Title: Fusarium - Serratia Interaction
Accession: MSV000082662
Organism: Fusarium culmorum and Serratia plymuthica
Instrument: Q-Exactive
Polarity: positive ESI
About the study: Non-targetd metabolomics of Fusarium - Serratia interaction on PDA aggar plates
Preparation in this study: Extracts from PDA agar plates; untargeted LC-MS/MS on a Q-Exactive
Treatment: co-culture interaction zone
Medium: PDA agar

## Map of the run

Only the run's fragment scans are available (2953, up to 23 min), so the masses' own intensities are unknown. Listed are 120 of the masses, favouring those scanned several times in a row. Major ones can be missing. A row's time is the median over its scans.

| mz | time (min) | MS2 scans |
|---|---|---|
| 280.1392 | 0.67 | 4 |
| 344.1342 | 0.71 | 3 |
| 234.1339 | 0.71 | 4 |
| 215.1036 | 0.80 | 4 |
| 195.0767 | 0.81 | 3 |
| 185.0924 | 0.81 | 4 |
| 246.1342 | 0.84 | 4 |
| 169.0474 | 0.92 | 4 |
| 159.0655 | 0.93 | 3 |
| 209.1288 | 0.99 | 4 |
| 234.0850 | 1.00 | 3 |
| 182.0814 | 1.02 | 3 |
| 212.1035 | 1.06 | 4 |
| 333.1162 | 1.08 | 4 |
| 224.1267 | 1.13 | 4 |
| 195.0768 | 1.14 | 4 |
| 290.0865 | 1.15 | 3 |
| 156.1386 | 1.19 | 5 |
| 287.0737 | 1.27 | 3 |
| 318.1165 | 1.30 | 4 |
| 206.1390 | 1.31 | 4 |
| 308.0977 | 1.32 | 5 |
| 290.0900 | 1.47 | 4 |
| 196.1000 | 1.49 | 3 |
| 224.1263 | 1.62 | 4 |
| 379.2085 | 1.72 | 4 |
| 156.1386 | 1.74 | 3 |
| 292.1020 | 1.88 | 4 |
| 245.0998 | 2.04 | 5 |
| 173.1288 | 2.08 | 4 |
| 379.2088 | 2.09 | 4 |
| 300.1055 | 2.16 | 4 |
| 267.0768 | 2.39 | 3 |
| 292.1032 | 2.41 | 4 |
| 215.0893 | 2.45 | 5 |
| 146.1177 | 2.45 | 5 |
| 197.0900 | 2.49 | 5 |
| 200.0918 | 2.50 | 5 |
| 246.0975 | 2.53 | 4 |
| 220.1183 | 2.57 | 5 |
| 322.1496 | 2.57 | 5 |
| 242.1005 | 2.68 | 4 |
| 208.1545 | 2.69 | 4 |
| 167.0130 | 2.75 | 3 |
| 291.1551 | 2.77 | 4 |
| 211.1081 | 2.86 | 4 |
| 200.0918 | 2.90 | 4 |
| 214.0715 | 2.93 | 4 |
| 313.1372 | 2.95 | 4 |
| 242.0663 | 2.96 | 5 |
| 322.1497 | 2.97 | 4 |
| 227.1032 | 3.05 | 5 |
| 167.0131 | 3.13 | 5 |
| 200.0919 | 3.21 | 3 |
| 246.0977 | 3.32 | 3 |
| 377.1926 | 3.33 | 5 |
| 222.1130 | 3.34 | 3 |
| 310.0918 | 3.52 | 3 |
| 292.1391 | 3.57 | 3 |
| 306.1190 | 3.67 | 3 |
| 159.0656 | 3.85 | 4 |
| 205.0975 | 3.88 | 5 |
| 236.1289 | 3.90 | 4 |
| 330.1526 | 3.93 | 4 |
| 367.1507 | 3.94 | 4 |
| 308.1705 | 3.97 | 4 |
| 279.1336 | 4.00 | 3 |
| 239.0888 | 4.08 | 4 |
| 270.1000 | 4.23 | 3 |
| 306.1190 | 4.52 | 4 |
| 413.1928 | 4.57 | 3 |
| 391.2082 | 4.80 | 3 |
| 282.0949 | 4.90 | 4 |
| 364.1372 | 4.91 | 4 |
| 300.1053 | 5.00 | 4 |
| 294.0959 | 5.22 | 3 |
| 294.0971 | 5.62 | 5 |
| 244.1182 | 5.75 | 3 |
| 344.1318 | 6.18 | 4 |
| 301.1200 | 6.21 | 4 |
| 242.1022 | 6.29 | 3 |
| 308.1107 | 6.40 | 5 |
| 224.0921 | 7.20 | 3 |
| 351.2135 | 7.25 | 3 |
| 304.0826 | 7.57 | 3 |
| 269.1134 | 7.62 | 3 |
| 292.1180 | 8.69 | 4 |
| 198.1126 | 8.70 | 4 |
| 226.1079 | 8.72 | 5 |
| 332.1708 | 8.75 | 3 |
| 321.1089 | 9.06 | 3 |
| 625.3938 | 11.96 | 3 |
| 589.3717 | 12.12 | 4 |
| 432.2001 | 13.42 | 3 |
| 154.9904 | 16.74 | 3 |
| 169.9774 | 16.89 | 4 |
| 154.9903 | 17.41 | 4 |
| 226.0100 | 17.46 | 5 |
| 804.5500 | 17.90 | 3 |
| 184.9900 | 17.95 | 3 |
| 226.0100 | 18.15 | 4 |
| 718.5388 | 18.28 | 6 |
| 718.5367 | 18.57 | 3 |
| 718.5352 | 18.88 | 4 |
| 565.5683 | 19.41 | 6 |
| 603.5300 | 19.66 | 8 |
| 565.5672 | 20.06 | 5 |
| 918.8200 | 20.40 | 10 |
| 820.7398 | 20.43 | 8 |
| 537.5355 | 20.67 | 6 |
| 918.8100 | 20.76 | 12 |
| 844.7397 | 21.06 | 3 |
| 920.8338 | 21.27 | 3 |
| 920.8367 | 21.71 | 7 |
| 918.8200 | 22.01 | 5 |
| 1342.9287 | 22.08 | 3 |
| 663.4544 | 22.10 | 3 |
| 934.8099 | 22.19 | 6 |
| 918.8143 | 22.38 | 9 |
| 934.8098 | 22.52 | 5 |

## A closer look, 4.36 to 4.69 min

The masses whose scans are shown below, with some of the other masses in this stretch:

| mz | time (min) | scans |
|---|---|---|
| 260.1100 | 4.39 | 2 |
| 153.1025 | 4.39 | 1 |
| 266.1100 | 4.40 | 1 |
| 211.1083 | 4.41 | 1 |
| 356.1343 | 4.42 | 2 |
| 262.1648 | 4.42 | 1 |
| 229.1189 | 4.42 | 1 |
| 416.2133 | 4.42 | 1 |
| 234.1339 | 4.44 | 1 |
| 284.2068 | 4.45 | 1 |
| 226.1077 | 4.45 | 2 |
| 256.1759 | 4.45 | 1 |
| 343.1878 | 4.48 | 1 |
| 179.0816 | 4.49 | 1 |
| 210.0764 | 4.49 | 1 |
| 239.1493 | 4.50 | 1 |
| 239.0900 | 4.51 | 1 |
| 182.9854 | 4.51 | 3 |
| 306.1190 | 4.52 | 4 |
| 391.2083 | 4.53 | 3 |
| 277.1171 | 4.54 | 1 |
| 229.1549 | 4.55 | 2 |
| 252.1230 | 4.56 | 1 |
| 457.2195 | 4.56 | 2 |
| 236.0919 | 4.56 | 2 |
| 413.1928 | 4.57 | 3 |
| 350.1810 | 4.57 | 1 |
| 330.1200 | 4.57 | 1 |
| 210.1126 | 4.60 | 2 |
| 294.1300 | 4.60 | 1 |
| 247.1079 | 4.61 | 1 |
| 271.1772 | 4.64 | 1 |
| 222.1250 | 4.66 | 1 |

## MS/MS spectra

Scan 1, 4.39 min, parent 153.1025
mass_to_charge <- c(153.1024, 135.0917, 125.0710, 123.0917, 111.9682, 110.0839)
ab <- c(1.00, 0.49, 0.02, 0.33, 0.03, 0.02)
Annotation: C8H13N2O+; most likely C8H12N2O as [M+H]+. No structure assigned.
Assigned peaks:
  m/z 123.0917 C7H11N2+ loss of CH2O
  m/z 125.0710 C6H9N2O+ loss of C2H4
  m/z 135.0917 C8H11N2+ loss of H2O
  m/z 153.1024 C8H13N2O+ (precursor)

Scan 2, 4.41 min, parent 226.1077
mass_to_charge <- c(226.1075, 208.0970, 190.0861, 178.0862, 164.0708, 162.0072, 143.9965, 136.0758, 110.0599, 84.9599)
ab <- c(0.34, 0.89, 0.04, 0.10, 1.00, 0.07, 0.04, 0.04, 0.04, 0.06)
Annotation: C11H16NO4+; most likely C11H15NO4 as [M+H]+. No structure assigned.
Assigned peaks:
  m/z 110.0599 C6H8NO+
  m/z 136.0758 C8H10NO+ loss of C3H6O3
  m/z 164.0708 C9H10NO2+ loss of C2H6O2
  m/z 178.0862 C10H12NO2+ loss of CH4O2
  m/z 190.0861 C11H12NO2+ loss of 2 H2O
  m/z 208.0970 C11H14NO3+ loss of H2O
  m/z 226.1075 C11H16NO4+ (precursor)

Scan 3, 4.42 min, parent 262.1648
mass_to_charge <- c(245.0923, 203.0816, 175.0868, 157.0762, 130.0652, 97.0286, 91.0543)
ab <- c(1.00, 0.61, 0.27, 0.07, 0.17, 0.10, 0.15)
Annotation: Tentative composition C12H24NO5+. A better scan would help confirm this. Much of the strong signal is not assigned to this ion.

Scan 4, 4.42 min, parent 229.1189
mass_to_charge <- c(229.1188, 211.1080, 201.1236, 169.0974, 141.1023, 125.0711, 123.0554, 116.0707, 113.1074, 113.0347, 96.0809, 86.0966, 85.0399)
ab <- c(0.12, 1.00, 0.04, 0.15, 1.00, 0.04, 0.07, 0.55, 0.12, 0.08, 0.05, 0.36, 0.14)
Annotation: C10H17N2O4+; most likely C10H16N2O4 as [M+H]+. No structure assigned. Class: Carboxylic acids and derivatives.
Assigned peaks:
  m/z 85.0399 C3H5N2O+
  m/z 86.0966 C5H12N+
  m/z 96.0809 C6H10N+
  m/z 113.0347 C4H5N2O2+
  m/z 113.1074 C6H13N2+
  m/z 116.0707 C5H10NO2+
  m/z 123.0554 C6H7N2O+
  m/z 125.0711 C6H9N2O+
  m/z 141.1023 C7H13N2O+ loss of C3H4O3
  m/z 169.0974 C8H13N2O2+ loss of C2H4O2
  m/z 201.1236 C9H17N2O3+ loss of CO
  m/z 211.1080 C10H15N2O3+ loss of H2O
  m/z 229.1188 C10H17N2O4+ (precursor)
Candidates for C10H16N2O4 [M+H]+, with the chance of each:
  0.23 CC(C)CC1NC(=O)C(CC(=O)O)NC1=O
  0.77 none of these

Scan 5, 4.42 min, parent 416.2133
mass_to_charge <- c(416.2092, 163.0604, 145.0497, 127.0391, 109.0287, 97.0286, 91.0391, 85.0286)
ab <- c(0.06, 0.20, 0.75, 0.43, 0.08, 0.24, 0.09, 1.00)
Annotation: [M+NH4]+ of C16H30O11; a weak lead is CCCCOC1OC(CO)C(OC2OC(CO)C(O)C(O)C2O)C(O)C1O or something close to it.
Assigned peaks:
  m/z 85.0286 C4H5O2+
  m/z 91.0391 C3H7O3+
  m/z 97.0286 C5H5O2+
  m/z 109.0287 C6H5O2+
  m/z 127.0391 C6H7O3+
  m/z 145.0497 C6H9O4+
  m/z 163.0604 C6H11O5+
  m/z 416.2092 C16H34NO11+ (precursor)
Candidates for C16H30O11 [M+NH4]+, with the chance of each:
  0.34 CCCCOC1OC(CO)C(OC2OC(CO)C(O)C(O)C2O)C(O)C1O
  0.66 none of these

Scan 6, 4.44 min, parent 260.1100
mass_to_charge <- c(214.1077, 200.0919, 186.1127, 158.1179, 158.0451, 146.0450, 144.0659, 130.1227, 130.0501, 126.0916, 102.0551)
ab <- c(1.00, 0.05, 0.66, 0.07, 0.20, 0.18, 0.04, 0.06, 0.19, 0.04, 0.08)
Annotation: By mass alone: 158.1179 C8H16NO2+, 102.0551 C4H8NO2+. Formula: undetermined. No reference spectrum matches.

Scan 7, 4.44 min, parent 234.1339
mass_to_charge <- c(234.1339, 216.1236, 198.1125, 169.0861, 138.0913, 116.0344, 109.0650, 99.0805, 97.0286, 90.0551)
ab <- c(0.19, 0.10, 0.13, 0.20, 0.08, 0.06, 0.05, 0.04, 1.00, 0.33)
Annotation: C10H20NO5+; most likely C10H19NO5 as [M+H]+. No structure assigned.
Assigned peaks:
  m/z 90.0551 C3H8NO2+
  m/z 97.0286 C5H5O2+
  m/z 99.0805 C6H11O+
  m/z 109.0650 C7H9O+
  m/z 116.0344 C4H6NO3+
  m/z 138.0913 C8H12NO+
  m/z 169.0861 C9H13O3+
  m/z 198.1125 C10H16NO3+ loss of 2 H2O
  m/z 216.1236 C10H18NO4+ loss of H2O
  m/z 234.1339 C10H20NO5+ (precursor)

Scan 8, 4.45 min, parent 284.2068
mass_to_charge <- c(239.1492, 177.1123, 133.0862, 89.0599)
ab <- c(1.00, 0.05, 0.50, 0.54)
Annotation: [M+NH4]+ of C12H26O6; best candidate, uncertain: 3,6,9,12,15-Pentaoxaheptadecan-1-ol, CCOCCOCCOCCOCCOCCO. Class: Organooxygen compounds.
Assigned peaks:
  m/z 89.0599 C4H9O2+
  m/z 133.0862 C6H13O3+
  m/z 239.1492 C10H23O6+ loss of C2H7N
Candidates for C12H26O6 [M+NH4]+, with the chance of each:
  0.54 3,6,9,12,15-Pentaoxaheptadecan-1-ol, CCOCCOCCOCCOCCOCCO
  0.46 none of these

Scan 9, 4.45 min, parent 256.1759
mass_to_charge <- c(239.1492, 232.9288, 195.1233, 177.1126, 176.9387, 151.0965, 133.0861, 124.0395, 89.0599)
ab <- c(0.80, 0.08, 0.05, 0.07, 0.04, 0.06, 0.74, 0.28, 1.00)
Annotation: Likely pentaethylene glycol, OCCOCCOCCOCCOCCO (C10H22O6, [M+NH4]+). Class: Organooxygen compounds.
Assigned peaks:
  m/z 89.0599 C4H9O2+
  m/z 133.0861 C6H13O3+
  m/z 151.0965 C6H15O4+
  m/z 177.1126 C8H17O4+
  m/z 195.1233 C8H19O5+ loss of C2H7NO
  m/z 239.1492 C10H23O6+ loss of NH3
Candidates for C10H22O6 [M+NH4]+, with the chance of each:
  0.90 pentaethylene glycol, OCCOCCOCCOCCOCCO
  0.10 none of these

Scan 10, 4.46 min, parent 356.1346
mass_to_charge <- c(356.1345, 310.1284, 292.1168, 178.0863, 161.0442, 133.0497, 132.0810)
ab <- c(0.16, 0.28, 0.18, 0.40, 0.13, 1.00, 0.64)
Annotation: Composition C16H22NO8+; not identified further.
Assigned peaks:
  m/z 132.0810 C9H10N+
  m/z 133.0497 C5H9O4+
  m/z 161.0442 C6H9O5+
  m/z 178.0863 C10H12NO2+
  m/z 292.1168 C15H18NO5+ loss of CH2O2 + H2O
  m/z 310.1284 C15H20NO6+ loss of CH2O2
  m/z 356.1345 C16H22NO8+ (precursor)

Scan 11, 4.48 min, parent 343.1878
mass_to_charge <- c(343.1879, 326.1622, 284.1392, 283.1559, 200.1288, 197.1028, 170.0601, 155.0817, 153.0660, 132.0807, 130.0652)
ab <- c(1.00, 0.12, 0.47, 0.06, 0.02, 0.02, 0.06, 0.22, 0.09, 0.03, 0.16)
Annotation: [M+H]+ of C17H22N6O2; a weak lead is NC(N)=NCCCC1NC(=O)C(Cc2c[nH]c3ccccc23)NC1=O or something close to it. Class: Indoles and derivatives.
Assigned peaks:
  m/z 130.0652 C9H8N+
  m/z 132.0807 C9H10N+
  m/z 153.0660 C7H9N2O2+
  m/z 155.0817 C7H11N2O2+
  m/z 170.0601 C11H8NO+
  m/z 197.1028 C8H13N4O2+
  m/z 283.1559 C16H19N4O+ loss of CH4N2O
  m/z 284.1392 C16H18N3O2+ loss of CH5N3
  m/z 326.1622 C17H20N5O2+ loss of NH3
  m/z 343.1879 C17H23N6O2+ (precursor)

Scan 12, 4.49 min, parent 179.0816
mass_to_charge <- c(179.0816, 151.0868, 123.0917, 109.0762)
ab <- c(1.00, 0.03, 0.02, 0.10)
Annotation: Composition C9H11N2O2+; not identified further.
Assigned peaks:
  m/z 109.0762 C6H9N2+ loss of C3H2O2
  m/z 123.0917 C7H11N2+ loss of C2O2
  m/z 151.0868 C8H11N2O+ loss of CO
  m/z 179.0816 C9H11N2O2+ (precursor)

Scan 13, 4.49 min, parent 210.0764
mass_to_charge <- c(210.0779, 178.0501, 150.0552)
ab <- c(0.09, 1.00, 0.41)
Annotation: C10H12NO4+; most likely C10H11NO4 as [M+H]+. No structure assigned.
Assigned peaks:
  m/z 150.0552 C8H8NO2+ loss of C2H4O2
  m/z 178.0501 C9H8NO3+ loss of CH4O
  m/z 210.0779 C10H12NO4+ (precursor)

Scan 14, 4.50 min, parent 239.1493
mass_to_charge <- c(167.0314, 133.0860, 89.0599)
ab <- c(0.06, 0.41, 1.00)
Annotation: Appears at about the same time as scan 9, and the two masses fit one molecule, C10H22O6, as [M+NH4]+ there and [M+H]+ here. The ion is then C10H23O6+.
Assigned peaks:
  m/z 89.0599 C4H9O2+
  m/z 133.0860 C6H13O3+

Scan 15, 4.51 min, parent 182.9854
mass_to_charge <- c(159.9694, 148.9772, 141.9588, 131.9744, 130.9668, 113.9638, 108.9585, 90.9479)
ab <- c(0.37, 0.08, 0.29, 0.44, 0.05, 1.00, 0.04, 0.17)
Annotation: Reads as iron adduct ion (FeC5H7N2O2+).

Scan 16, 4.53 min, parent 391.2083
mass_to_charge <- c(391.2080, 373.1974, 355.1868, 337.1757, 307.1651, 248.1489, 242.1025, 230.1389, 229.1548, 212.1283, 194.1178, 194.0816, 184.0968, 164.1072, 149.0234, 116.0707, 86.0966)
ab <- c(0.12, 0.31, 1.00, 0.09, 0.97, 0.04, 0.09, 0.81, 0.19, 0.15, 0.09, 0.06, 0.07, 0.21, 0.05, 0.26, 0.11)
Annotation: C17H31N2O8+; most likely C17H30N2O8 as [M+H]+. No structure assigned. Class: Carboxylic acids and derivatives.
Assigned peaks:
  m/z 86.0966 C5H12N+
  m/z 116.0707 C5H10NO2+
  m/z 149.0234 C8H5O3+
  m/z 164.1072 C10H14NO+
  m/z 184.0968 C9H14NO3+
  m/z 194.0816 C10H12NO3+
  m/z 194.1178 C11H16NO2+
  m/z 212.1283 C11H18NO3+
  m/z 229.1548 C11H21N2O3+
  m/z 230.1389 C11H20NO4+
  m/z 242.1025 C11H16NO5+
  m/z 248.1489 C11H22NO5+
  m/z 307.1651 C16H23N2O4+
  m/z 337.1757 C17H25N2O5+ loss of 3 H2O
  m/z 355.1868 C17H27N2O6+ loss of 2 H2O
  m/z 373.1974 C17H29N2O7+ loss of H2O
  m/z 391.2080 C17H31N2O8+ (precursor)
Candidates for C17H30N2O8 [M+H]+, with the chance of each:
  0.15 CC(C)CC(NCC(=O)C(O)C(O)C(O)CO)C(=O)N1CCCC1C(=O)O (in silico)
  0.85 none of these

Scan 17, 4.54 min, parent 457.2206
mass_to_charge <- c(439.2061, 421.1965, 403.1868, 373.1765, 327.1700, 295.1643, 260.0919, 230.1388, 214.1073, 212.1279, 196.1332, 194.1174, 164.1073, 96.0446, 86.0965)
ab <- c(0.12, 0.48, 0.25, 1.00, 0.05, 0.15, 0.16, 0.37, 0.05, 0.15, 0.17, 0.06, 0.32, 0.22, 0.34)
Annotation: C21H33N2O9+; most likely C21H32N2O9 as [M+H]+. No structure assigned. Class: Carboxylic acids and derivatives.
Assigned peaks:
  m/z 86.0965 C5H12N+
  m/z 96.0446 C5H6NO+
  m/z 164.1073 C10H14NO+
  m/z 194.1174 C11H16NO2+
  m/z 196.1332 C11H18NO2+
  m/z 212.1279 C11H18NO3+
  m/z 214.1073 C10H16NO4+
  m/z 230.1388 C11H20NO4+
  m/z 295.1643 C15H23N2O4+
  m/z 327.1700 C19H23N2O3+
  m/z 373.1765 C20H25N2O5+
  m/z 403.1868 C21H27N2O6+ loss of 3 H2O
  m/z 421.1965 C21H29N2O7+ loss of 2 H2O
  m/z 439.2061 C21H31N2O8+ loss of H2O
Candidates for C21H32N2O9 [M+H]+, with the chance of each:
  0.09 CCC(C)C(NC1(CO)OCC(O)C(O)C1O)C(=O)NC(Cc1ccc(O)cc1)C(=O)O
  0.06 CC(C)CC(NCC(=O)C(O)C(O)C(O)CO)C(=O)NC(Cc1ccc(O)cc1)C(=O)O (in silico)
  0.04 CCC(C)C(NCC(=O)C(O)C(O)C(O)CO)C(=O)NC(Cc1ccc(O)cc1)C(=O)O (in silico)
  0.04 CCC(C)C(NCC1(O)OCC(O)C(O)C1O)C(=O)NC(Cc1ccc(O)cc1)C(=O)O (in silico)
  0.77 none of these

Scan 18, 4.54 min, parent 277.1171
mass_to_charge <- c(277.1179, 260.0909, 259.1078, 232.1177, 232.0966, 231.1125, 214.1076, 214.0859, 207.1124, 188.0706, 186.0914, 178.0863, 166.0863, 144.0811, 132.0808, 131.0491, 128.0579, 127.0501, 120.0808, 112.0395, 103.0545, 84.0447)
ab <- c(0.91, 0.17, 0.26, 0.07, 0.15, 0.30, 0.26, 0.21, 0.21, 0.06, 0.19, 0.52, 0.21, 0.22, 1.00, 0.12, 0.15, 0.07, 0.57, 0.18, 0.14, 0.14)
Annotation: Tentative composition C14H17N2O4+. A better scan would help confirm this.
Assigned peaks:
  m/z 84.0447 C4H6NO+
  m/z 103.0545 C8H7+
  m/z 112.0395 C5H6NO2+
  m/z 120.0808 C8H10N+
  m/z 127.0501 C5H7N2O2+
  m/z 131.0491 C9H7O+
  m/z 132.0808 C9H10N+
  m/z 144.0811 C10H10N+
  m/z 166.0863 C9H12NO2+
  m/z 178.0863 C10H12NO2+ loss of C4H5NO2
  m/z 186.0914 C12H12NO+ loss of C2H5NO3
  m/z 188.0706 C11H10NO2+ loss of C3H7NO2
  m/z 207.1124 C11H15N2O2+ loss of C3H2O2
  m/z 214.0859 C13H12NO2+ loss of CH5NO2
  m/z 231.1125 C13H15N2O2+ loss of CH2O2
  m/z 232.0966 C13H14NO3+ loss of CH3NO
  m/z 259.1078 C14H15N2O3+ loss of H2O
  m/z 260.0909 C14H14NO4+ loss of NH3
  m/z 277.1179 C14H17N2O4+ (precursor)

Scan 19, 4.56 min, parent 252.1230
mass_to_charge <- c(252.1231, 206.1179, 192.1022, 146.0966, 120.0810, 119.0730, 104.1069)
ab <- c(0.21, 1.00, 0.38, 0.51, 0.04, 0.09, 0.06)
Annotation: C13H18NO4+; most likely C13H17NO4 as [M+H]+. No structure assigned. Class: Carboxylic acids and derivatives.
Assigned peaks:
  m/z 104.1069 C5H14NO+
  m/z 120.0810 C8H10N+
  m/z 146.0966 C10H12N+
  m/z 192.1022 C11H14NO2+ loss of C2H4O2
  m/z 206.1179 C12H16NO2+ loss of CH2O2
  m/z 252.1231 C13H18NO4+ (precursor)
Candidates for C13H17NO4 [M+H]+, with the chance of each:
  0.10 COC(=O)C(C)NC(Cc1ccccc1)C(=O)O (in silico)
  0.08 1-methyl hydrogen 3-phenyl-2(s),2'(s)-iminodipropionate, COC(=O)C(Cc1ccccc1)NC(C)C(=O)O
  0.04 CC(CC(=O)O)NC(Cc1ccccc1)C(=O)O (in silico)
  0.78 none of these

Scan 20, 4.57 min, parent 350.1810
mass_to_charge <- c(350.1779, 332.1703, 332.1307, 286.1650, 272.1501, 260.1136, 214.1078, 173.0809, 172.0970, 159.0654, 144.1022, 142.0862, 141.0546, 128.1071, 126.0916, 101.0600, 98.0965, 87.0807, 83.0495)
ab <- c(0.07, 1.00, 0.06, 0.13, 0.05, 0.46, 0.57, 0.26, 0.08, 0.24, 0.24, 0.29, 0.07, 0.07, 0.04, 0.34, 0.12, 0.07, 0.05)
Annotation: C15H28NO8+; most likely C15H27NO8 as [M+H]+. No structure assigned.
Assigned peaks:
  m/z 83.0495 C5H7O+
  m/z 87.0807 C5H11O+
  m/z 98.0965 C6H12N+
  m/z 101.0600 C5H9O2+
  m/z 126.0916 C7H12NO+
  m/z 128.1071 C7H14NO+
  m/z 141.0546 C7H9O3+
  m/z 142.0862 C7H12NO2+
  m/z 144.1022 C7H14NO2+
  m/z 159.0654 C7H11O4+
  m/z 172.0970 C8H14NO3+
  m/z 173.0809 C8H13O4+
  m/z 214.1078 C10H16NO4+
  m/z 260.1136 C11H18NO6+ loss of C4H10O2
  m/z 272.1501 C13H22NO5+ loss of C2H6O3
  m/z 286.1650 C14H24NO5+ loss of CH2O2 + H2O
  m/z 332.1703 C15H26NO7+ loss of H2O
  m/z 350.1779 C15H28NO8+ (precursor)

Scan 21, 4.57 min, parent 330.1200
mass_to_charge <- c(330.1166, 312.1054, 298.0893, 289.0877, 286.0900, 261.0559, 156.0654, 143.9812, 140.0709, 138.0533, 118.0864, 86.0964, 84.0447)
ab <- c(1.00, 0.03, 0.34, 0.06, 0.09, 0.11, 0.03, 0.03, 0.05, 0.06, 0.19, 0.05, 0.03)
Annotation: By mass alone: 140.0709 C7H10NO2+, 118.0864 C5H12NO2+, 86.0964 C5H12N+, 84.0447 C4H6NO+. Formula: undetermined. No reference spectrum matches.

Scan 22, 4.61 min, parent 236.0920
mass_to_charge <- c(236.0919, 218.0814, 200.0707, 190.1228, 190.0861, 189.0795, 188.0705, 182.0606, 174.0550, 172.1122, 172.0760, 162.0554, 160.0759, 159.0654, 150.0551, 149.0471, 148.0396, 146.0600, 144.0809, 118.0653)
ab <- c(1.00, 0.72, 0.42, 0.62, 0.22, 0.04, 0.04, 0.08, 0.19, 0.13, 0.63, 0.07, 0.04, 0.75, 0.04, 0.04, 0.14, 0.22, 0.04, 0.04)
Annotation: C12H14NO4+; most likely C12H13NO4 as [M+H]+. No structure assigned.
Assigned peaks:
  m/z 118.0653 C8H8N+
  m/z 144.0809 C10H10N+ loss of C2H4O4
  m/z 146.0600 C9H8NO+ loss of C3H6O3
  m/z 148.0396 C8H6NO2+ loss of C4H8O2
  m/z 150.0551 C8H8NO2+ loss of C4H6O2
  m/z 159.0654 C7H11O4+ loss of C5H3N
  m/z 160.0759 C10H10NO+ loss of C2H4O3
  m/z 162.0554 C9H8NO2+ loss of C3H6O2
  m/z 172.0760 C11H10NO+ loss of CH2O2 + H2O
  m/z 174.0550 C10H8NO2+ loss of C2H6O2
  m/z 182.0606 C12H8NO+ loss of 3 H2O
  m/z 188.0705 C11H10NO2+ loss of CH4O2
  m/z 190.0861 C11H12NO2+ loss of CH2O2
  m/z 200.0707 C12H10NO2+ loss of 2 H2O
  m/z 218.0814 C12H12NO3+ loss of H2O
  m/z 236.0919 C12H14NO4+ (precursor)

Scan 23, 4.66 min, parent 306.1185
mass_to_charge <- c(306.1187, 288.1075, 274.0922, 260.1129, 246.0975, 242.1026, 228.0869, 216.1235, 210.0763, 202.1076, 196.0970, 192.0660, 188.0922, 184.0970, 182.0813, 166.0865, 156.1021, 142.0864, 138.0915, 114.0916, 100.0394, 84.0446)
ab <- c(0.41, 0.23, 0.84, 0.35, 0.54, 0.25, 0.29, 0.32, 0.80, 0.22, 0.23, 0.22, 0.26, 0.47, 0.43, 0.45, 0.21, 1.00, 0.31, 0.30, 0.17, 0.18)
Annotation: Composition C12H20NO8+; not identified further. Class: Carboxylic acids and derivatives.
Assigned peaks:
  m/z 84.0446 C4H6NO+
  m/z 100.0394 C4H6NO2+
  m/z 114.0916 C6H12NO+
  m/z 138.0915 C8H12NO+
  m/z 142.0864 C7H12NO2+
  m/z 156.1021 C8H14NO2+
  m/z 166.0865 C9H12NO2+
  m/z 182.0813 C9H12NO3+
  m/z 184.0970 C9H14NO3+
  m/z 188.0922 C8H14NO4+
  m/z 192.0660 C10H10NO3+
  m/z 196.0970 C10H14NO3+
  m/z 202.1076 C9H16NO4+
  m/z 210.0763 C10H12NO4+
  m/z 216.1235 C10H18NO4+ loss of C2H2O4
  m/z 228.0869 C10H14NO5+ loss of C2H6O3
  m/z 242.1026 C11H16NO5+ loss of CH2O2 + H2O
  m/z 246.0975 C10H16NO6+ loss of C2H4O2
  m/z 260.1129 C11H18NO6+ loss of CH2O2
  m/z 274.0922 C11H16NO7+ loss of CH4O
  m/z 288.1075 C12H18NO7+ loss of H2O
  m/z 306.1187 C12H20NO8+ (precursor)

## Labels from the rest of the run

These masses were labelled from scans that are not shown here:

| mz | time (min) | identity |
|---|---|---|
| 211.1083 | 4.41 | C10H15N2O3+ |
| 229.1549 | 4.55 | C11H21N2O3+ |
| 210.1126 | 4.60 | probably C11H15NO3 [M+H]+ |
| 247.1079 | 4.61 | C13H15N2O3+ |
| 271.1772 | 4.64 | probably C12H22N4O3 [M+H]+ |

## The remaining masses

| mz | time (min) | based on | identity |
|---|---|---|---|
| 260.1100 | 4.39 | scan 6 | unknown |
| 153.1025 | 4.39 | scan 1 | probably C8H12N2O [M+H]+ |
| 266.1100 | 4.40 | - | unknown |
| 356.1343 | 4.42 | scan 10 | C16H22NO8+ |
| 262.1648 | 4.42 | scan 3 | tentatively C12H24NO5+ (the spectrum may be mixed) |
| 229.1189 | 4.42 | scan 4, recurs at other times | probably C10H16N2O4 [M+H]+ (perhaps background, or a peak's tail) |
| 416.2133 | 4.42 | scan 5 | tentatively CCCCOC1OC(CO)C(OC2OC(CO)C(O)C(O)C2O)C(O)C1O or an isomer, C16H30O11 [M+NH4]+ |
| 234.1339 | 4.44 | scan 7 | probably C10H19NO5 [M+H]+ |
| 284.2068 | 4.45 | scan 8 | tentatively 3,6,9,12,15-Pentaoxaheptadecan-1-ol, C12H26O6 [M+NH4]+, usually a lab contaminant |
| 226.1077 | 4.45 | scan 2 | probably C11H15NO4 [M+H]+ |
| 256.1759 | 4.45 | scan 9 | likely pentaethylene glycol, C10H22O6 [M+NH4]+, usually a lab contaminant |
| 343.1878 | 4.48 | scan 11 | tentatively NC(N)=NCCCC1NC(=O)C(Cc2c[nH]c3ccccc23)NC1=O or an isomer, C17H22N6O2 [M+H]+ |
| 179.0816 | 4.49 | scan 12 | C9H11N2O2+ |
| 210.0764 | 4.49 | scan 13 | probably C10H11NO4 [M+H]+ |
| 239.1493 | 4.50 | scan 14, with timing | probably [M+H]+ of the molecule that gives 256.1759 (likely pentaethylene glycol), usually a lab contaminant |
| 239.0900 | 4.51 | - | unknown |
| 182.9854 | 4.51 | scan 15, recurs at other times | probably an iron adduct ion (perhaps background, or a peak's tail) |
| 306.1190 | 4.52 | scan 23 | C12H20NO8+ |
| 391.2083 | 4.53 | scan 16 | probably C17H30N2O8 [M+H]+ |
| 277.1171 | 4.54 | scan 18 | tentatively C14H17N2O4+ |
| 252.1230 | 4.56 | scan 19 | probably C13H17NO4 [M+H]+ |
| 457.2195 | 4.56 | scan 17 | probably C21H32N2O9 [M+H]+ |
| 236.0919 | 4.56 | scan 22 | probably C12H13NO4 [M+H]+ |
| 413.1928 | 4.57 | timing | probably [M+Na]+ of the molecule that gives 391.2083 (C17H30N2O8) |
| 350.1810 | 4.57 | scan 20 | probably C15H27NO8 [M+H]+ |
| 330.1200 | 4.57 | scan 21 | unknown |
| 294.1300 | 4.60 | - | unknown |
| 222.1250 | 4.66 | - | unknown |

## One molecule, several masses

- At 4.45 min, 2 masses probably come from one molecule, likely pentaethylene glycol (C10H22O6), usually a lab contaminant: 256.1759 [M+NH4]+ and 239.1493 [M+H]+.
- At 4.53 min, 2 masses probably come from one molecule, C17H30N2O8: 391.2083 [M+H]+ and 413.1928 [M+Na]+.